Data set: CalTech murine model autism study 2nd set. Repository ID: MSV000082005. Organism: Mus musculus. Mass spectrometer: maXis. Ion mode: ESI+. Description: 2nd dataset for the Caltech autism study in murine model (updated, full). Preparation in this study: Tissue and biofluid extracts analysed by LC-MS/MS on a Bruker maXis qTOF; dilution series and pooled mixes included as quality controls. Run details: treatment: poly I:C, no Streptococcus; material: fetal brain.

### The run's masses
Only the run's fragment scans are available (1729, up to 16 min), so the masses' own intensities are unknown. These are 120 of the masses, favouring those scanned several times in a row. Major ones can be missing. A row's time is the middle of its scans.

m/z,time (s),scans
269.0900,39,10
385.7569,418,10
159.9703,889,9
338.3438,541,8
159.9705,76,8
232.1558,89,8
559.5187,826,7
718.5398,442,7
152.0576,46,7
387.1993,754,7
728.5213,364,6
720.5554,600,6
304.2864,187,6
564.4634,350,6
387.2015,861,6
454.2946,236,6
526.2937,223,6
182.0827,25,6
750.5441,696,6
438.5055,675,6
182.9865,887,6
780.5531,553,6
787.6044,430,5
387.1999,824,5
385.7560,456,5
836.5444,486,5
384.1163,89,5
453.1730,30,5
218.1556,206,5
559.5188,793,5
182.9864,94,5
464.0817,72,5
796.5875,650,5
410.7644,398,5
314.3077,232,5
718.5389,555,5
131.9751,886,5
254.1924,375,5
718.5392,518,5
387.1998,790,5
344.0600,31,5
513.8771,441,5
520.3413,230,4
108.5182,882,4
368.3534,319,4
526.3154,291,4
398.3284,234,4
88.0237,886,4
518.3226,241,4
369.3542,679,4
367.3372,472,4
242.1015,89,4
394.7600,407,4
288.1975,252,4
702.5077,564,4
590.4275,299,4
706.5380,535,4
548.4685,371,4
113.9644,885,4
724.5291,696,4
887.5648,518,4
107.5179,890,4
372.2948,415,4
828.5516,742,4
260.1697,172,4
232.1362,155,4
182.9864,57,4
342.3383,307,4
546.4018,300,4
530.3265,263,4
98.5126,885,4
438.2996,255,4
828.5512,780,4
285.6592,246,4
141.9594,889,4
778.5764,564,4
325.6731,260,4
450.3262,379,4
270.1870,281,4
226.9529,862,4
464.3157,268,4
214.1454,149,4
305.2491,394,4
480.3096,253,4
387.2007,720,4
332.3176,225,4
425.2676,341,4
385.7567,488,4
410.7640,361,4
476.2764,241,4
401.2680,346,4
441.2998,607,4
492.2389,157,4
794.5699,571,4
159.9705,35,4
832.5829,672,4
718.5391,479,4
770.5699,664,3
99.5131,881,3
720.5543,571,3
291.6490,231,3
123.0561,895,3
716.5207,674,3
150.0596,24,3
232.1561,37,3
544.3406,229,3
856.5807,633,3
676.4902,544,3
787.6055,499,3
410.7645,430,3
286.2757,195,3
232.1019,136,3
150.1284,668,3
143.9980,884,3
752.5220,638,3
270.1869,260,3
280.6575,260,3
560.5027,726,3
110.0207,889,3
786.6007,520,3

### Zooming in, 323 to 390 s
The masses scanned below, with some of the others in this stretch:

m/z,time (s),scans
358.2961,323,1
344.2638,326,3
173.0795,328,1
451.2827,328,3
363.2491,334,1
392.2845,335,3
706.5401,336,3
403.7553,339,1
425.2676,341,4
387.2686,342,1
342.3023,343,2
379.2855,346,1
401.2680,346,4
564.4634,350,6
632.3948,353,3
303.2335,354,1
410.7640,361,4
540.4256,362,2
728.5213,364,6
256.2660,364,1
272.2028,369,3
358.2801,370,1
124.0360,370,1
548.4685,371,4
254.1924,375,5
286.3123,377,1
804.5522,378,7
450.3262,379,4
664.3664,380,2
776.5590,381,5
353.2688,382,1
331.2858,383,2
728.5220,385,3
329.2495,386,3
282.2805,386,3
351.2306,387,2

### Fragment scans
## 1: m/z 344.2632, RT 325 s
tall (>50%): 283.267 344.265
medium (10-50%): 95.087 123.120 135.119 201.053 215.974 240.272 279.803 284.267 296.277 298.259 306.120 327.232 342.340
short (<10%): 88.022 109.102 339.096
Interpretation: Losses from the precursor: CH2O2 to 298.259. By mass alone: 135.119 C10H15+, 109.102 C8H13+, 95.087 C7H11+. No confident formula. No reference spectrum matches.

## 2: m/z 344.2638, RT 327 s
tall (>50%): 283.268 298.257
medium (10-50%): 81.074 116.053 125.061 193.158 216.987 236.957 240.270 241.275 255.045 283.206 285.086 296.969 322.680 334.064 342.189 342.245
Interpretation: No confident formula. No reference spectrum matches.

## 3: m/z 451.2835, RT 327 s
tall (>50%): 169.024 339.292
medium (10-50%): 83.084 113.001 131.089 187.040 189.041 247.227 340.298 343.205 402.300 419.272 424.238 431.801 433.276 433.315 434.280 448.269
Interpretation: Ion formula probably C22H44O7P+.

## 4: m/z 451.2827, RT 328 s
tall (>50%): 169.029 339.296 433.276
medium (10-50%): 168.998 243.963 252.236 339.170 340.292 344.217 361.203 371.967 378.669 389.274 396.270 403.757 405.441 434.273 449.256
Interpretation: Ion formula probably C22H44O7P+. This scan alone may not settle the call. Much of the strong signal is not assigned to this ion.

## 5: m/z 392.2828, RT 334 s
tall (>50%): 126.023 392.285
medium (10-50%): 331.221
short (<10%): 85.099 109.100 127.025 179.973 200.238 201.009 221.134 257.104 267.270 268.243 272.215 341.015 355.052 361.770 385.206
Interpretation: [M+H]+ of C20H41NO4S; a weak lead is Tau-C18:0, CCCCCCCCCCCCCCCCCC(=O)NCCS(=O)(=O)O or something close to it. Estimated probability 0.51. Likely class: Fatty Acyls.
Peaks:
  109.100: C8H13+
  126.023: C2H8NO3S+
  200.238: C13H30N+
  267.270: C18H35O+
  392.285: precursor

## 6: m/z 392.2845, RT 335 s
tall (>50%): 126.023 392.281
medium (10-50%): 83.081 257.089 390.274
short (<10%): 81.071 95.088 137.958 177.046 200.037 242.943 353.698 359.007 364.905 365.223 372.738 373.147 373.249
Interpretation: [M+H]+ of C20H41NO4S; a weak lead is Tau-C18:0, CCCCCCCCCCCCCCCCCC(=O)NCCS(=O)(=O)O or something close to it. Estimated probability 0.51. Likely class: Fatty Acyls.
Peaks:
  81.071: C6H9+
  126.023: C2H8NO3S+
  392.281: precursor

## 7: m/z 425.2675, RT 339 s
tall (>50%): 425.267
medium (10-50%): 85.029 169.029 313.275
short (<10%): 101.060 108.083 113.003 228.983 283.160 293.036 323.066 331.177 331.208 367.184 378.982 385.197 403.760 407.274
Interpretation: Ion formula probably C20H42O7P+. This scan alone may not settle the call.

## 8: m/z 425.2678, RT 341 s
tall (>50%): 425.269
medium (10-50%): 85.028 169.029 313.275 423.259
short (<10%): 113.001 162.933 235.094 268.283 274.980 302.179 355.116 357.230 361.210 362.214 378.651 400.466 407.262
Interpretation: Ion formula probably C20H42O7P+. This scan alone may not settle the call.

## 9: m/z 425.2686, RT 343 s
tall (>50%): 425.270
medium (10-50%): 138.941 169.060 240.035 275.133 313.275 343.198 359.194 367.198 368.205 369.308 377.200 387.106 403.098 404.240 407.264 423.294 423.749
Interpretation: Ion formula probably C20H42O7P+. This scan alone may not settle the call. Much of the strong signal is not assigned to this ion.

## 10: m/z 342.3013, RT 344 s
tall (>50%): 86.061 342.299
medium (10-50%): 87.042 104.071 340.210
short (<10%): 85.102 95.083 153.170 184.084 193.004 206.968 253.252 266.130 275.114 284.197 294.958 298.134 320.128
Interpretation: Likely GABA-C16:0, CCCCCCCCCCCCCCCC(=O)NCCCC(=O)O or a close isomer (C20H39NO3, [M+H]+). Estimated probability 0.71.
Structure candidates for C20H39NO3 [M+H]+, most likely first:
  GABA-C16:0, CCCCCCCCCCCCCCCC(=O)NCCCC(=O)O (0.44)
  none of these (0.56)
Peaks:
  85.102: C6H13+
  86.061: C4H8NO+
  104.071: C4H10NO2+
  253.252: C17H33O+ (loss of C3H7NO2)
  342.299: precursor

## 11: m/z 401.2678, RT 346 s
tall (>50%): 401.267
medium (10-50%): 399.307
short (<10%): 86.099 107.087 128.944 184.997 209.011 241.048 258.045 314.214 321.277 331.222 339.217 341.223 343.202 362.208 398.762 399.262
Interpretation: The ion is C23H38NaO4+. This ion alone may not settle the call.

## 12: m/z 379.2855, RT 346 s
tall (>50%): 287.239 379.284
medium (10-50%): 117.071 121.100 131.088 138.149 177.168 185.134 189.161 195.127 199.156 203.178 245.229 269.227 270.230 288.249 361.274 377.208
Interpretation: The ion is C23H39O4+. Estimated probability 0.92.
Peaks:
  117.071: C9H9+
  121.100: C9H13+
  185.134: C14H17+
  245.229: C18H29+
  269.227: C20H29+
  287.239: C20H31O+ (loss of C3H8O3)
  361.274: C23H37O3+ (loss of H2O)
  379.284: precursor

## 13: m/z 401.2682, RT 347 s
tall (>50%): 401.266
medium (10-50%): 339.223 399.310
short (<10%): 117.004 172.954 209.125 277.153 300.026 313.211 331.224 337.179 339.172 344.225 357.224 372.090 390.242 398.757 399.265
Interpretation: The ion is C23H38NaO4+. This ion alone may not settle the call.

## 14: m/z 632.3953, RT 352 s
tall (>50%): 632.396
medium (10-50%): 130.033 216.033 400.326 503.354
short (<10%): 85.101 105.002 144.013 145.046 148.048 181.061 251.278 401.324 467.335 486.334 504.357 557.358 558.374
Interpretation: Ion C31H58N3O8S+, likely [M+H]+ of C31H57N3O8S; structure open. Estimated probability 0.89. Likely class: Carboxylic acids and derivatives.
Structure candidates for C31H57N3O8S [M+H]+, most likely first:
  CCCCCCCCCCCCCCCCCCOC(=O)CCSCC(NC(=O)CCC(N)C(=O)O)C(=O)NCC(=O)O (in silico) (0.22)
  none of these (0.78)
Peaks:
  85.101: C6H13+
  105.002: C3H5O2S+
  130.033: C5H8NOS+
  144.013: C5H6NO2S+
  181.061: C8H9N2O3+
  216.033: C8H10NO4S+
  503.354: C26H51N2O5S+
  557.358: C30H53O7S+ (loss of CH5N3O)
  558.374: C28H52N3O8+ (loss of C3H6S)
  632.396: precursor

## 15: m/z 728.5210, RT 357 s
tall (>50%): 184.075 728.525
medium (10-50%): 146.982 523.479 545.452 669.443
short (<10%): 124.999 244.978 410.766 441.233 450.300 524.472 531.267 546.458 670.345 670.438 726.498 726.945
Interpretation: Ion formula probably C38H76NNaO8P+. Estimated probability 0.56. Likely class: Glycerophospholipids.
Peaks:
  146.982: C2H5NaO4P+
  728.525: precursor

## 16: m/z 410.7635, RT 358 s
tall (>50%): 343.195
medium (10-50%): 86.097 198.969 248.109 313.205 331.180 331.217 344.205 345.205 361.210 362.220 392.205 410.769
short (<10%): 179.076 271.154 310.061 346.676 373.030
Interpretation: By mass alone: 86.097 C5H12N+. No confident formula. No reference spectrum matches.

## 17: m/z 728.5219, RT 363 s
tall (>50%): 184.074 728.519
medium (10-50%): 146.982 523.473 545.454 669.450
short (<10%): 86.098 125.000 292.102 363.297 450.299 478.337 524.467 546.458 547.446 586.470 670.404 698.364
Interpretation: Ion formula probably C38H76NNaO8P+. Estimated probability 0.87. Likely class: Glycerophospholipids.
Peaks:
  86.098: C5H12N+
  146.982: C2H5NaO4P+
  669.450: C35H67NaO8P+ (loss of C3H9N)
  728.519: precursor

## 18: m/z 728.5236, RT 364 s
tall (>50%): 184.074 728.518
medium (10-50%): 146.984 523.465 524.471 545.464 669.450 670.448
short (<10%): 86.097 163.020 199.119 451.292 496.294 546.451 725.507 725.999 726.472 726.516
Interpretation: Losses from the precursor: C3H9N to 669.450. By mass alone: 86.097 C5H12N+. No confident formula. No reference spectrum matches. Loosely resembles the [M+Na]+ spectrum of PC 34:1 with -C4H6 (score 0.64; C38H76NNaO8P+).

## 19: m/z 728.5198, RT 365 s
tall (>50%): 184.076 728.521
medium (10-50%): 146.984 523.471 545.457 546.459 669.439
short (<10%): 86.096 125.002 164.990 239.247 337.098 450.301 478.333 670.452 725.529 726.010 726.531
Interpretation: Ion formula probably C38H76NNaO8P+. Estimated probability 0.87.
Peaks:
  86.096: C5H12N+
  728.521: precursor

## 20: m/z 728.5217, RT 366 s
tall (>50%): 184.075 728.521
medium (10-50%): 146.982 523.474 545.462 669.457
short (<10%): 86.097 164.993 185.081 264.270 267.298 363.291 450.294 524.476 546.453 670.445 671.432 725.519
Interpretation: Ion formula probably C38H76NNaO8P+. Estimated probability 0.58. Likely class: Glycerophospholipids.
Peaks:
  86.097: C5H12N+
  146.982: C2H5NaO4P+
  164.993: C2H7NaO5P+
  264.270: C18H34N+
  450.294: C20H46NNaO6P+
  546.453: C32H61NNaO4+
  670.445: C34H66NNaO8P+ (loss of C4H10)
  728.521: precursor

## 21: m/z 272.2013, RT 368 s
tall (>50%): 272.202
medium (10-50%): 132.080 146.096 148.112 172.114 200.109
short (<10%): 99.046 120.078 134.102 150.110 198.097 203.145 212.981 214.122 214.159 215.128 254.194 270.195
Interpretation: Ion C18H26NO+, likely [M+H]+ of C18H25NO; structure open. Estimated probability 0.80.
Peaks:
  146.096: C10H12N+
  148.112: C10H14N+
  172.114: C12H14N+
  200.109: C13H14NO+ (loss of C5H12)
  203.145: C14H19O+ (loss of C4H7N)
  214.159: C15H20N+ (loss of C3H6O)
  272.202: precursor

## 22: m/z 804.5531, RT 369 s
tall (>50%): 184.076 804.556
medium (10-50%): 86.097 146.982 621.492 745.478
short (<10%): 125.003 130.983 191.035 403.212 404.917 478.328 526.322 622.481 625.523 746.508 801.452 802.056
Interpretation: Ion C46H79NO8P+, likely [M+H]+ of C46H78NO8P; structure open. Estimated probability 0.85.
Peaks:
  86.097: C5H12N+
  191.035: C10H7O4+
  478.328: C24H49NO6P+
  745.478: C43H70O8P+ (loss of C3H9N)
  804.556: precursor

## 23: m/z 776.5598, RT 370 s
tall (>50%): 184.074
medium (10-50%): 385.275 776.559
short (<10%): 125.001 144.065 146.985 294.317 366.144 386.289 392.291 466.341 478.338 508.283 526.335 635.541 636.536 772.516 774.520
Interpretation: Ion formula probably C45H79NO7P+.
Peaks:
  125.001: C2H6O4P+
  184.074: C5H15NO4P+
  776.559: precursor

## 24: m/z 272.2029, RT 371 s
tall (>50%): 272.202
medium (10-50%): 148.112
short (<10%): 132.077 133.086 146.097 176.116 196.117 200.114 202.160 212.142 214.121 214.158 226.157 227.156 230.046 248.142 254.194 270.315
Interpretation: Ion formula probably C18H26NO+. This scan alone may not settle the call.

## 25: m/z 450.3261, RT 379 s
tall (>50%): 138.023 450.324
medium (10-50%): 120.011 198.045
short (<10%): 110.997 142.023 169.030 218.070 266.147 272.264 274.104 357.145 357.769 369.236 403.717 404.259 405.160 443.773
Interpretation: Ion formula probably C23H48NO5S+. Estimated probability 0.53.
Structure candidates for C23H47NO5S [M+H]+, most likely first:
  CCCCCCCCCCCCCCCCN(CC(O)CS(=O)(=O)O)C(=O)CCC (0.06)
  CCCCCCCCCCCCCCCC(=O)N(CCCC)CC(O)CS(=O)(=O)O (0.04)
  none of these (0.90)
Peaks:
  120.011: C3H6NO2S+
  138.023: C3H8NO3S+
  198.045: C5H12NO5S+
  450.324: precursor

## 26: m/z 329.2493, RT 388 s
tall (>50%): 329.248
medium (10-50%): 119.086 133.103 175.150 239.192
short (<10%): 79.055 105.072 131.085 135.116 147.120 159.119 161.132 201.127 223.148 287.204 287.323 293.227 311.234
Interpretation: The ion is C22H33O2+. Estimated probability 0.96.
Peaks:
  79.055: C6H7+
  105.072: C8H9+
  119.086: C9H11+
  131.085: C10H11+
  133.103: C10H13+
  135.116: C10H15+
  159.119: C12H15+
  175.150: C13H19+
  201.127: C14H17O+
  287.204: C19H27O2+ (loss of C3H6)
  293.227: C22H29+ (loss of 2 H2O)
  329.248: precursor

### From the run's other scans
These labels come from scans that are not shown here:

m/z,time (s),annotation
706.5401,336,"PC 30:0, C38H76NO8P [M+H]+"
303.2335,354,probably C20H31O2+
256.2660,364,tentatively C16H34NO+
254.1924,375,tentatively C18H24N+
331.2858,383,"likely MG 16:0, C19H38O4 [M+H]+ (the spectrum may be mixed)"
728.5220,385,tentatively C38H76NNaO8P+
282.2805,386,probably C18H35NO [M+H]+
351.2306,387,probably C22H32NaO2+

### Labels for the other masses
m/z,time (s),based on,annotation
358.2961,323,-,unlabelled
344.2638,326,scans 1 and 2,unlabelled
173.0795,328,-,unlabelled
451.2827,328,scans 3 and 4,tentatively C22H44O7P+
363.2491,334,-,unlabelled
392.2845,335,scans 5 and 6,"tentatively Tau-C18:0 or an isomer, C20H41NO4S [M+H]+"
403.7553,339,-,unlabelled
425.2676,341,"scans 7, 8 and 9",tentatively C20H42O7P+
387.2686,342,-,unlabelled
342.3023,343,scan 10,"likely GABA-C16:0 or an isomer, C20H39NO3 [M+H]+"
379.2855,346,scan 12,C23H39O4+
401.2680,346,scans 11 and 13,probably C23H38NaO4+
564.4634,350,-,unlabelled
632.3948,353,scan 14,probably C31H57N3O8S [M+H]+
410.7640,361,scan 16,unlabelled
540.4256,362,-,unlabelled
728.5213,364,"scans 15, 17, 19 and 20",tentatively C38H76NNaO8P+
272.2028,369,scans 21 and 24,probably C18H25NO [M+H]+
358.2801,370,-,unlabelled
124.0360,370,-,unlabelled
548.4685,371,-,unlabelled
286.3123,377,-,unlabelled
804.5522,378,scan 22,probably C46H78NO8P [M+H]+
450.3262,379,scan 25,tentatively C23H48NO5S+
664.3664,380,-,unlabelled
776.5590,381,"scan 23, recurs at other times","tentatively C45H79NO7P+ (perhaps background, or a peak's tail)"
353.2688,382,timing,probably [M+Na]+ of the molecule that gives 331.2858 (likely MG 16:0)
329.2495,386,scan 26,C22H33O2+

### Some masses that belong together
- At 383 s, 2 masses probably come from one molecule, likely MG 16:0 (C19H38O4): 331.2858 [M+H]+ and 353.2688 [M+Na]+.